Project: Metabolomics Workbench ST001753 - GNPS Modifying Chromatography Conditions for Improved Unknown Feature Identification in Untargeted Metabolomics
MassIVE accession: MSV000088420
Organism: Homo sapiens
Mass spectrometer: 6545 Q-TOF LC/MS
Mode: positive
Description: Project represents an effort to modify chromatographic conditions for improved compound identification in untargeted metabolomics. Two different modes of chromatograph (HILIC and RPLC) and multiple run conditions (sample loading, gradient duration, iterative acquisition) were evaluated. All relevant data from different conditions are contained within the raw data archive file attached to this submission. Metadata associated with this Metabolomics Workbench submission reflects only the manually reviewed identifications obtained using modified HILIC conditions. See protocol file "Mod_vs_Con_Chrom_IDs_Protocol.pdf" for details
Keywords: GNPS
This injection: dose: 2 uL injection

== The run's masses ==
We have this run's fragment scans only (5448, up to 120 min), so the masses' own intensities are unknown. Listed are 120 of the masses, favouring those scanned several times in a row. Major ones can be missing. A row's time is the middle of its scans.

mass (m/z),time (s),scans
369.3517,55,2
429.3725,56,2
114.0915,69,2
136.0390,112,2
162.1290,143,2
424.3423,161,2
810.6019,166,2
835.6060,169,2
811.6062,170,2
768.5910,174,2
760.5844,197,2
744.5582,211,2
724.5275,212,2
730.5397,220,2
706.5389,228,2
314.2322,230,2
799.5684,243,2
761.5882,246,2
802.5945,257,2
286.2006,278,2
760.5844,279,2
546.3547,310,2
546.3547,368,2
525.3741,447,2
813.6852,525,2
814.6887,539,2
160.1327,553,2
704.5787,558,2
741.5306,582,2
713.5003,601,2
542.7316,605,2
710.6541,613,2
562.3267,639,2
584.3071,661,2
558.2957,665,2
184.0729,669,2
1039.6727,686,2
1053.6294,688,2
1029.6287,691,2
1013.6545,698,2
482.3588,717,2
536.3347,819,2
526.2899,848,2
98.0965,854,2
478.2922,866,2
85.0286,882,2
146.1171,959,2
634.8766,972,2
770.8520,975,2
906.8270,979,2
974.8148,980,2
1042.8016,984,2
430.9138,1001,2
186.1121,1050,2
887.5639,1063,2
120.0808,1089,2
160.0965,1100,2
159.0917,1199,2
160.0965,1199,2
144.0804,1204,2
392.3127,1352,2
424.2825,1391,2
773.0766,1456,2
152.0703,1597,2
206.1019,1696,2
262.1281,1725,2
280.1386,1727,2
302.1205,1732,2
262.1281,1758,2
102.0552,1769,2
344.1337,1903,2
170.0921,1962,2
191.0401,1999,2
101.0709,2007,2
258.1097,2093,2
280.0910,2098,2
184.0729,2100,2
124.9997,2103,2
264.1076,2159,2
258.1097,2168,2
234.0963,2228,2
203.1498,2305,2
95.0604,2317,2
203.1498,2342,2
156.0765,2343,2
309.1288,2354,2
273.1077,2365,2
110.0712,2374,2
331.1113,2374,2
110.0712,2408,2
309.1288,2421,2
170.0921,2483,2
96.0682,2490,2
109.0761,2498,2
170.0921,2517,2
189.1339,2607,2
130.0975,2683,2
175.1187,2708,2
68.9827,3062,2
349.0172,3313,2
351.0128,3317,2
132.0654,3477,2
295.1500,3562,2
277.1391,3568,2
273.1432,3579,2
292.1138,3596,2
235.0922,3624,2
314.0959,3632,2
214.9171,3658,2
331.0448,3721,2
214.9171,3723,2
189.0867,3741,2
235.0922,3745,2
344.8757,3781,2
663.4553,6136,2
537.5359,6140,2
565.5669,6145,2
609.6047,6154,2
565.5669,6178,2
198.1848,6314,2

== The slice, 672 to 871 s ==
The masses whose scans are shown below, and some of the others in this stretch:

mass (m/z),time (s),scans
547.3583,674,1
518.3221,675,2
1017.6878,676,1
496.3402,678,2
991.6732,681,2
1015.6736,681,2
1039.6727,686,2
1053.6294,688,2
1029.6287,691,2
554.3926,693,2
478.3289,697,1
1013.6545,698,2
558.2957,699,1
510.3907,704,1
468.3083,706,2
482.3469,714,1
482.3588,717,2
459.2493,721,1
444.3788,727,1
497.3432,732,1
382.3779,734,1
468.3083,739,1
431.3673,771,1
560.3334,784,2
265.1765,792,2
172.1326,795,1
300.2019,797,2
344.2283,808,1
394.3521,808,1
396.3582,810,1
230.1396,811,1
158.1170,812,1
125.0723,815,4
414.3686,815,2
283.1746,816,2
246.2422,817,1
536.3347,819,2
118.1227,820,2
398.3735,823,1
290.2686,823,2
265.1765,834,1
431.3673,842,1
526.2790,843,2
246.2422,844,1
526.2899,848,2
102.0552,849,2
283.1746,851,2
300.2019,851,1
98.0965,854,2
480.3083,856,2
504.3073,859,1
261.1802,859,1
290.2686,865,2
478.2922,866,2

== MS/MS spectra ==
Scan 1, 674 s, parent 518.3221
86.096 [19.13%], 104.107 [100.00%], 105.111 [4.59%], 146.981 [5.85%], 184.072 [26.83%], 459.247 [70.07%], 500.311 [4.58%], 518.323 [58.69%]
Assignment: Lipid LPC 16:0 (C24H50NO7P, [M+Na]+); chains and positions are not fixed. Confidence 0.95.
Assigned peaks:
518.323 C24H50NNaO7P+ (precursor)
500.311 C24H48NNaO6P+ loss of H2O
459.247 C21H41NaO7P+ loss of C3H9N
146.981 C2H5NaO4P+
104.107 C5H14NO+
86.096 C5H12N+

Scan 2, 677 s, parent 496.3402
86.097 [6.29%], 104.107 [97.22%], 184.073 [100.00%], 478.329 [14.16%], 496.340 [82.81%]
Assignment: Fragments are those of a lysophosphatidylcholine. Mass fits LPC 16:0, C24H50NO7P, as [M+H]+.
Assigned peaks:
496.340 C24H51NO7P+ (precursor)
478.329 C24H49NO6P+ loss of H2O
184.073 C5H15NO4P+
104.107 C5H14NO+
86.097 C5H12N+

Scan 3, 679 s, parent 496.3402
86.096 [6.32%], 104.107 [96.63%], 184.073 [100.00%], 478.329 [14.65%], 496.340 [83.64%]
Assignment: Level 3: LPC 16:0 | C24H50NO7P | [M+H]+. Branching and the place of the chain on the backbone are not determined.
Assigned peaks:
496.340 C24H51NO7P+ (precursor)
478.329 C24H49NO6P+ loss of H2O
184.073 C5H15NO4P+
104.107 C5H14NO+
86.096 C5H12N+

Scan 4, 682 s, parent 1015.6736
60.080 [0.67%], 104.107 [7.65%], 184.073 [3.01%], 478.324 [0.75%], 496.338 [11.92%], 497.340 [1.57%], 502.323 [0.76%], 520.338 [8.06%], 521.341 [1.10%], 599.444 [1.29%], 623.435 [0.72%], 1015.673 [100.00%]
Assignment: Small ions: 104.107 C5H14NO+, 60.080 C3H10N+. Often a marker: 104.107 (choline); isomers are possible.

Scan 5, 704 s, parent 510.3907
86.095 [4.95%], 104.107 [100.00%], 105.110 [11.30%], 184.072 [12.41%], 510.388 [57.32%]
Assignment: C26H57NO6P+; most likely C26H56NO6P as [M+H]+. No structure assigned. Confidence 0.96.
Assigned peaks:
510.388 C26H57NO6P+ (precursor)
184.072 C5H15NO4P+
104.107 C5H14NO+
86.095 C5H12N+

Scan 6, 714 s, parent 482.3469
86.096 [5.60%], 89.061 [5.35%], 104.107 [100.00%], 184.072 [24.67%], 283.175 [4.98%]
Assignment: Small ions: 104.107 C5H14NO+, 86.096 C5H12N+. Often a marker: 104.107 (choline); isomers are possible.

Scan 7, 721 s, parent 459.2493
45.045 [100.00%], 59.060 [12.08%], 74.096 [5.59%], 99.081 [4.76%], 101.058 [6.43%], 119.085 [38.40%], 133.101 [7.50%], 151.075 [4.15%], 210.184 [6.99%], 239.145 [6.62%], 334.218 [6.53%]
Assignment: Small ions: 133.101 C10H13+, 119.085 C9H11+, 74.096 C4H12N+, 59.060 C2H7N2+.

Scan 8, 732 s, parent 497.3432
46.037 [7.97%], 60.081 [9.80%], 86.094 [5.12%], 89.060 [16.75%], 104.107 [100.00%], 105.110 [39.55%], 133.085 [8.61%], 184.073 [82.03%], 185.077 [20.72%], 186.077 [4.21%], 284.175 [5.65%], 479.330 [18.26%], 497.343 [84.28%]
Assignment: Composition C24H51NO7P+; not identified further. The selected precursor is its M+1 isotope peak. Confidence 0.98.

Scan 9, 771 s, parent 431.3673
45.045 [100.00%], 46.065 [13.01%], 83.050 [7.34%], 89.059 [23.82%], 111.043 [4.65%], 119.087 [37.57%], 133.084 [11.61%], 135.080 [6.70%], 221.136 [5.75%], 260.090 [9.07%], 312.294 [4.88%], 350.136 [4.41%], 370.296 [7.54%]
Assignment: Small ions: 89.059 C4H9O2+, 83.050 C5H7O+, 46.065 C2H8N+. Often a marker: 89.059 (polyethylene glycol unit); isomers are possible.

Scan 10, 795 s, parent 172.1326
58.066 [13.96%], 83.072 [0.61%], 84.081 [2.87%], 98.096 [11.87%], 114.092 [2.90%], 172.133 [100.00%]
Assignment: C9H18NO2+; most likely C9H17NO2 as [M+H]+. No structure assigned. Confidence 0.90.
Ranked candidates for C9H17NO2 [M+H]+:
ethyl (3S)-1-methylpiperidine-3-carboxylate, CCOC(=O)C1CCCN(C)C1 (27%)
none of these (73%)
Assigned peaks:
172.133 C9H18NO2+ (precursor)
98.096 C6H12N+ loss of C3H6O2
84.081 C5H10N+ loss of C4H8O2
58.066 C3H8N+

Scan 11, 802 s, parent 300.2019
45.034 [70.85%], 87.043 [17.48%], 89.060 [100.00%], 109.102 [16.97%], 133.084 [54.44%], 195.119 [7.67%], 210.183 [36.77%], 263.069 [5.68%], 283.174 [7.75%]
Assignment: Likely Hexaethylene glycol, OCCOCCOCCOCCOCCOCCO (C12H26O7, [M+NH4]+). Confidence 0.87.
Ranked candidates for C12H26O7 [M+NH4]+:
Hexaethylene glycol, OCCOCCOCCOCCOCCOCCO (87%)
none of these (13%)
Assigned peaks:
283.174 C12H27O7+ loss of NH3
109.102 C8H13+
89.060 C4H9O2+ (*CCOCCO)
87.043 C4H7O2+
45.034 C2H5O+

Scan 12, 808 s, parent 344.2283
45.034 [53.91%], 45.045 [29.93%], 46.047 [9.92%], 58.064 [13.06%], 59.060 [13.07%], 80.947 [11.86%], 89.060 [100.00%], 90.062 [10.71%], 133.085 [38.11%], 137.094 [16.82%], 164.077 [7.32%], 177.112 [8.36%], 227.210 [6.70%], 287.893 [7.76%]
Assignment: Tentatively heptaethylene glycol, OCCOCCOCCOCCOCCOCCOCCO (C14H30O8, [M+NH4]+). This scan alone may not settle the call. Confidence 0.52.
Ranked candidates for C14H30O8 [M+NH4]+:
heptaethylene glycol, OCCOCCOCCOCCOCCOCCOCCO (52%)
none of these (48%)
Assigned peaks:
177.112 C8H17O4+
133.085 C6H13O3+
89.060 C4H9O2+
45.034 C2H5O+

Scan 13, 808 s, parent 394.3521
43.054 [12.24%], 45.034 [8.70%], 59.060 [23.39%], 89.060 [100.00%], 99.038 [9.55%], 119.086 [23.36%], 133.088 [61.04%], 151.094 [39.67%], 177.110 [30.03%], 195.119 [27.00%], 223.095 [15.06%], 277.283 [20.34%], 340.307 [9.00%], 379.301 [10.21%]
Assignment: Tentative composition C21H48NO5+. This scan alone may not settle the call.

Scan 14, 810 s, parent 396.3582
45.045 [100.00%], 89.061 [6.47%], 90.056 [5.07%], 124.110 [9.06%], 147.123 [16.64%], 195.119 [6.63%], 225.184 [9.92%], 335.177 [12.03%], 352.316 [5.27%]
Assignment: Small ions: 90.056 C3H8NO2+. Formula candidates: C23H46N3O2+, score 0.18.

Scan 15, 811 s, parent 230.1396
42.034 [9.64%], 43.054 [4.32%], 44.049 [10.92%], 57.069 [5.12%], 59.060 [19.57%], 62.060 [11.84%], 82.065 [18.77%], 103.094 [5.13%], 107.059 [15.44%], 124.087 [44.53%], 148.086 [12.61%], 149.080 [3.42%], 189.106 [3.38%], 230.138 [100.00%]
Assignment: Tentative composition C12H16N5+. Confidence 0.62.
Assigned peaks:
230.138 C12H16N5+ (precursor)
148.086 C8H10N3+ loss of C4H6N2
124.087 C6H10N3+
82.065 C5H8N+
59.060 C2H7N2+
57.069 C4H9+
44.049 C2H6N+
43.054 C3H7+
42.034 C2H4N+

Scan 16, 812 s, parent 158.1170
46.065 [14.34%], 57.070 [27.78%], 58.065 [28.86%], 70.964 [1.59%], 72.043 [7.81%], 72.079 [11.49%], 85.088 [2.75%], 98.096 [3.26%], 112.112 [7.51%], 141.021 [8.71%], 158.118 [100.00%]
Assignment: C8H16NO2+; most likely C8H15NO2 as [M+H]+. No structure assigned. Confidence 0.89.
Assigned peaks:
158.118 C8H16NO2+ (precursor)
112.112 C7H14N+ loss of CH2O2
98.096 C6H12N+ loss of C2H4O2
58.065 C3H8N+
57.070 C4H9+
46.065 C2H8N+

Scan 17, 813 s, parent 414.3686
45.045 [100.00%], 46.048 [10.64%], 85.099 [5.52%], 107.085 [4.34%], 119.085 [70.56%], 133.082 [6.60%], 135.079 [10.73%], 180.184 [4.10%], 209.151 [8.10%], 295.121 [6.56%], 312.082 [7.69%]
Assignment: Small ions: 119.085 C9H11+. Formula candidates: C23H48N3O3+, score 0.26.

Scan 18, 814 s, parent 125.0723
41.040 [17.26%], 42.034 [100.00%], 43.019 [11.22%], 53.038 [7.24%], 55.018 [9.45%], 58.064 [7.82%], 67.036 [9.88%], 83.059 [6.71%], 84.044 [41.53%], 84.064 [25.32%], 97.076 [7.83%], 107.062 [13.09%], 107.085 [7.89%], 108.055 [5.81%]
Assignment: Precursor loses H2O to 107.062. Small ions: 97.076 C5H9N2+, 84.044 C4H6NO+, 55.018 C3H3O+, 53.038 C4H5+, 43.019 C2H3O+, 42.034 C2H4N+. Often a marker: 84.044 (glutamate or glutamine fragment); isomers are possible.

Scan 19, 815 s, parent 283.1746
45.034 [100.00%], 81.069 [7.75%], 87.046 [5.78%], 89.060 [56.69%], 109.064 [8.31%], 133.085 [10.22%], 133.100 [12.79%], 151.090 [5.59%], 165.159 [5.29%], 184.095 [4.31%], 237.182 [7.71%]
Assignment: Tentatively Hexaethylene glycol, OCCOCCOCCOCCOCCOCCO (C12H26O7, [M+H]+). Confidence 0.66.
Ranked candidates for C12H26O7 [M+H]+:
Hexaethylene glycol, OCCOCCOCCOCCOCCOCCO (66%)
none of these (34%)
Assigned peaks:
133.100 C10H13+
133.085 C6H13O3+
109.064 C7H9O+
89.060 C4H9O2+
81.069 C6H9+
45.034 C2H5O+

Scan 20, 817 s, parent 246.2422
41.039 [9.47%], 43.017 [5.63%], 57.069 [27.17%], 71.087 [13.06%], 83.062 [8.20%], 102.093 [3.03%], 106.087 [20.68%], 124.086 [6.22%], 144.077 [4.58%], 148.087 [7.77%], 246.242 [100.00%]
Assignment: Tentative composition C14H32NO2+. Confidence 0.82.
Ranked candidates for C14H28O2 [M+NH4]+:
2,11-dimethyldodecanoic acid, CC(C)CCCCCCCCC(C)C(=O)O (17%)
3,7-dimethyldodecanoic acid, CCCCCC(C)CCCC(C)CC(=O)O (5%)
none of these (78%)
Assigned peaks:
246.242 C14H32NO2+ (precursor)
106.087 C4H12NO2+
57.069 C4H9+
43.017 C2H3O+
41.039 C3H5+

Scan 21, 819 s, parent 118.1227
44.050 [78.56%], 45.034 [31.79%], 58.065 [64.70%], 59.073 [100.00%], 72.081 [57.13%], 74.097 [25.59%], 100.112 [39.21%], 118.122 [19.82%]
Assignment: Likely N,N-Diethylethanolamine, CCN(CC)CCO (C6H15NO, [M+H]+). Confidence 0.80.
Ranked candidates for C6H15NO [M+H]+:
N,N-Diethylethanolamine, CCN(CC)CCO (80%)
none of these (20%)
Assigned peaks:
118.122 C6H16NO+ (precursor)
100.112 C6H14N+ loss of H2O
74.097 C4H12N+ loss of C2H4O
72.081 C4H10N+ loss of C2H6O
58.065 C3H8N+ loss of C3H8O
45.034 C2H5O+ loss of C4H11N

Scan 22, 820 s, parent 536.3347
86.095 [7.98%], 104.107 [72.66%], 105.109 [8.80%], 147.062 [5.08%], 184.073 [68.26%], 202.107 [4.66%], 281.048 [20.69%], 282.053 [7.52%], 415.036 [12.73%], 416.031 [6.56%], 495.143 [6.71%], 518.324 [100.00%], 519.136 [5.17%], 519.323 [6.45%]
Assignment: C26H51NO8P+; most likely C26H50NO8P as [M+H]+. No structure assigned. Confidence 0.77.
Assigned peaks:
518.324 C26H49NO7P+ loss of H2O
202.107 C9H16NO4+
184.073 C5H15NO4P+
104.107 C5H14NO+
86.095 C5H12N+

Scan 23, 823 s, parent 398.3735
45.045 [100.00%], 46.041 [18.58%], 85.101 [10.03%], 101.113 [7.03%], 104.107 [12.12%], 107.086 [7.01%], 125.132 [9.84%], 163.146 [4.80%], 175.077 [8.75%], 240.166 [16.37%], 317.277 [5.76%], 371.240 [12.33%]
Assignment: Small ions: 125.132 C9H17+, 107.086 C8H11+, 104.107 C5H14NO+, 85.101 C6H13+. Formula candidates: C23H48N3O2+, score 0.28.

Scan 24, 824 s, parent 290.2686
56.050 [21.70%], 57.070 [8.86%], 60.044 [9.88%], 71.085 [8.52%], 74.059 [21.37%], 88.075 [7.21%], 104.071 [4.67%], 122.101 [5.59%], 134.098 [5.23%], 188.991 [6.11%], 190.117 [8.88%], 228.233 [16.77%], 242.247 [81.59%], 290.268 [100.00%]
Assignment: [M+H]+ of C16H35NO3; a weak lead is N,N-bis(2-hydroxyethyl)dodecan-1-amine oxide, CCCCCCCCCCCC[N+]([O-])(CCO)CCO or something close to it. Confidence 0.57.
Assigned peaks:
290.268 C16H36NO3+ (precursor)
242.247 C15H32NO+ loss of CH4O2
228.233 C14H30NO+ loss of C2H6O2
104.071 C4H10NO2+
88.075 C4H10NO+
74.059 C3H8NO+
71.085 C5H11+
60.044 C2H6NO+
57.070 C4H9+
56.050 C3H6N+

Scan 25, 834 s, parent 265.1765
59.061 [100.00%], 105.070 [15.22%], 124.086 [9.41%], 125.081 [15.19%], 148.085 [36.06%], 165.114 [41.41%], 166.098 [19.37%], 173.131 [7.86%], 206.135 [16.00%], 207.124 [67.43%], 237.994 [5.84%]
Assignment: Small ions: 125.081 C5H9N4+, 59.061 C2H7N2+. Formula candidates: C12H21N6O+, score 0.15.

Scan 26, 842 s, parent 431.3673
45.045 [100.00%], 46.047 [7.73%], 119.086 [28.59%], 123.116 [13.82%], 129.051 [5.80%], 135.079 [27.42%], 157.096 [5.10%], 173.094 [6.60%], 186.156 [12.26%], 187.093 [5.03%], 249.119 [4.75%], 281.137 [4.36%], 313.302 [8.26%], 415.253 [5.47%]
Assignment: Small ions: 123.116 C9H15+, 119.086 C9H11+.

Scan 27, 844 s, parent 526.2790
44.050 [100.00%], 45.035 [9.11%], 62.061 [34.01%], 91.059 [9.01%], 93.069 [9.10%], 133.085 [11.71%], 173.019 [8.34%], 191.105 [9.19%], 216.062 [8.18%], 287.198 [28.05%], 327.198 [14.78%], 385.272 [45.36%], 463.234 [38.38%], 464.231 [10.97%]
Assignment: Small ions: 93.069 C7H9+, 62.061 C2H8NO+, 44.050 C2H6N+.

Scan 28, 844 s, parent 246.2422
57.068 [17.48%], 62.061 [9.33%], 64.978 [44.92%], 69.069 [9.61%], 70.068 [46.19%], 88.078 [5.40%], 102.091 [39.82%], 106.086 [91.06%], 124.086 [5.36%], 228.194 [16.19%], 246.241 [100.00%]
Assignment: C14H32NO2+; most likely C14H31NO2 as [M+H]+. No structure assigned.

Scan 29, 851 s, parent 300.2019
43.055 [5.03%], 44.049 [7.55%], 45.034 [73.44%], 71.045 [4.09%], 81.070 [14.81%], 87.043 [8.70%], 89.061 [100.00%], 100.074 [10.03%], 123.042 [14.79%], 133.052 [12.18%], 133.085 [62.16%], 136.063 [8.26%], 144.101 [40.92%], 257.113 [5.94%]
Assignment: Composition C12H30NO7+; not identified further. Confidence 0.91.
Assigned peaks:
133.085 C6H13O3+
87.043 C4H7O2+
81.070 C6H9+
45.034 C2H5O+
43.055 C3H7+

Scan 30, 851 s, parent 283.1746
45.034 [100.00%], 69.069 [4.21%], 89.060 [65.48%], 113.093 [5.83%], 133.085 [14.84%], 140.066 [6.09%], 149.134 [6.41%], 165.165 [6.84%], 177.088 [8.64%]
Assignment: Tentatively Hexaethylene glycol, OCCOCCOCCOCCOCCOCCO (C12H26O7, [M+H]+). Confidence 0.69.
Ranked candidates for C12H26O7 [M+H]+:
Hexaethylene glycol, OCCOCCOCCOCCOCCOCCO (69%)
none of these (31%)
Assigned peaks:
133.085 C6H13O3+
89.060 C4H9O2+
69.069 C5H9+
45.034 C2H5O+

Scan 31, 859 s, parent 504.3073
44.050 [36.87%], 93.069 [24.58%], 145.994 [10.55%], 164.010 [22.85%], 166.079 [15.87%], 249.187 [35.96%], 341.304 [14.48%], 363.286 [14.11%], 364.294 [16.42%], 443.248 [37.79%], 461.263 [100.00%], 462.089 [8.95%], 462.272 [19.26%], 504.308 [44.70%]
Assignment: Tentatively the lipid LPE 18:0 (C23H48NO7P, [M+Na]+). Confidence 0.56.
Assigned peaks:
504.308 C23H48NNaO7P+ (precursor)
461.263 C21H43NaO7P+ loss of C2H5N
363.286 C21H40NaO3+
341.304 C21H41O3+
93.069 C7H9+
44.050 C2H6N+

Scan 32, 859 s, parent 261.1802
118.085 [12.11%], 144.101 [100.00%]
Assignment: Composition C12H25N2O4+; not identified further. Confidence 0.99.
Assigned peaks:
144.101 C7H14NO2+
118.085 C5H12NO2+

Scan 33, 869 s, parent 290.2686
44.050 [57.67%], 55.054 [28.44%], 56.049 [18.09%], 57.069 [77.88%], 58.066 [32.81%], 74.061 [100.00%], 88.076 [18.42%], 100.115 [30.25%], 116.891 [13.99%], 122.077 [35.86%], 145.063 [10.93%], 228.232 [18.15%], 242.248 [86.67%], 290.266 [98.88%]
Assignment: Formula candidates: C16H36NO3+, score 0.54. Assuming C16H36NO3+: peaks explained: 242.248 C15H32NO+, 228.232 C14H30NO+, 88.076 C4H10NO+, 74.061 C3H8NO+, 57.069 C4H9+, 56.049 C3H6N+, 55.054 C4H7+.

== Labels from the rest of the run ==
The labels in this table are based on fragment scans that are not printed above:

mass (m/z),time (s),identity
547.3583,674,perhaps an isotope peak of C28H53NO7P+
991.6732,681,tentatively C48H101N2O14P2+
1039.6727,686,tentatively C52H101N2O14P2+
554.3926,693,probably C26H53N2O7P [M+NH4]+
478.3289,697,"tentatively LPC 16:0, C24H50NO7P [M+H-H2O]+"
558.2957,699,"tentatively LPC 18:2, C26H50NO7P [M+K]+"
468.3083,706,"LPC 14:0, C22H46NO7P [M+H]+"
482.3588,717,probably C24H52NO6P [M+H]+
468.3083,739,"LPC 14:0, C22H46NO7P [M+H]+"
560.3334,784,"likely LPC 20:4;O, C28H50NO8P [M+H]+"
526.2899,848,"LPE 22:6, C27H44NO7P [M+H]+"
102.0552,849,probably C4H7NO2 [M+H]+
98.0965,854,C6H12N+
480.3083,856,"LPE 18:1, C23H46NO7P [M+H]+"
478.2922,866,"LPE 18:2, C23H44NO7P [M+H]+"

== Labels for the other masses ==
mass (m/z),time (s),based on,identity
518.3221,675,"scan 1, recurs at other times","LPC 16:0, C24H50NO7P [M+Na]+ (perhaps background, or a peak's tail)"
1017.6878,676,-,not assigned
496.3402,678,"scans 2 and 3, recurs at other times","LPC 16:0, C24H50NO7P [M+H]+ (perhaps background, or a peak's tail)"
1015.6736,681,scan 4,not assigned
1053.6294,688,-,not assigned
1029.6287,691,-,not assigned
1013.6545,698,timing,probably [2M+Na]+ of the molecule that gives 478.3289 (tentatively LPC 16:0)
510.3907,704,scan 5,probably C26H56NO6P [M+H]+
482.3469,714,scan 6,not assigned
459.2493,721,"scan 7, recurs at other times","not assigned (perhaps background, or a peak's tail)"
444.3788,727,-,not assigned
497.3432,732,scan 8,perhaps an isotope peak of C24H51NO7P+
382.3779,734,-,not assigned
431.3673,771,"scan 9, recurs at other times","not assigned (perhaps background, or a peak's tail)"
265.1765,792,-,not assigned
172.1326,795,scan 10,probably C9H17NO2 [M+H]+
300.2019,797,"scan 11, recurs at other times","likely Hexaethylene glycol, C12H26O7 [M+NH4]+, usually a lab contaminant (perhaps background, or a peak's tail)"
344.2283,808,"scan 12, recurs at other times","tentatively heptaethylene glycol, C14H30O8 [M+NH4]+, usually a lab contaminant (perhaps background, or a peak's tail)"
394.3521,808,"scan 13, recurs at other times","tentatively C21H48NO5+ (perhaps background, or a peak's tail)"
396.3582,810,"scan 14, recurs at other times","not assigned (perhaps background, or a peak's tail)"
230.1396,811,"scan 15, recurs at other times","tentatively C12H16N5+ (perhaps background, or a peak's tail)"
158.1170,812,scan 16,probably C8H15NO2 [M+H]+
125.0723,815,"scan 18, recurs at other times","not assigned (perhaps background, or a peak's tail)"
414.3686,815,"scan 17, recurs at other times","not assigned (perhaps background, or a peak's tail)"
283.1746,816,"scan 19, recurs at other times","tentatively Hexaethylene glycol, C12H26O7 [M+H]+, usually a lab contaminant (perhaps background, or a peak's tail)"
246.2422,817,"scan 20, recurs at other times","tentatively C14H32NO2+ (perhaps background, or a peak's tail)"
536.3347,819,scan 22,probably C26H50NO8P [M+H]+
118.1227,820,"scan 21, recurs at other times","likely N,N-Diethylethanolamine, C6H15NO [M+H]+, usually a lab contaminant (perhaps background, or a peak's tail)"
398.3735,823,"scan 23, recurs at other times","not assigned (perhaps background, or a peak's tail)"
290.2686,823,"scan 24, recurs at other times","tentatively N,N-bis(2-hydroxyethyl)dodecan-1-amine oxide or an isomer, C16H35NO3 [M+H]+, usually a lab contaminant (perhaps background, or a peak's tail)"
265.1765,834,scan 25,not assigned
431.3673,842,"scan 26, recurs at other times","not assigned (perhaps background, or a peak's tail)"
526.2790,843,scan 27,not assigned
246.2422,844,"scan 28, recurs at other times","probably C14H31NO2 [M+H]+ (perhaps background, or a peak's tail)"
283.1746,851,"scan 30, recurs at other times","tentatively Hexaethylene glycol, C12H26O7 [M+H]+, usually a lab contaminant (perhaps background, or a peak's tail)"
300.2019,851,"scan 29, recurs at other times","C12H30NO7+ (perhaps background, or a peak's tail)"
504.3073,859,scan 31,"tentatively LPE 18:0, C23H48NO7P [M+Na]+"
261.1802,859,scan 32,C12H25N2O4+
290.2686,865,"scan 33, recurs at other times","not assigned (perhaps background, or a peak's tail)"

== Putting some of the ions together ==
- At 697 s, 2 masses probably come from one molecule, tentatively LPC 16:0 (C24H50NO7P): 478.3289 [M+H-H2O]+ and 1013.6545 [2M+Na]+.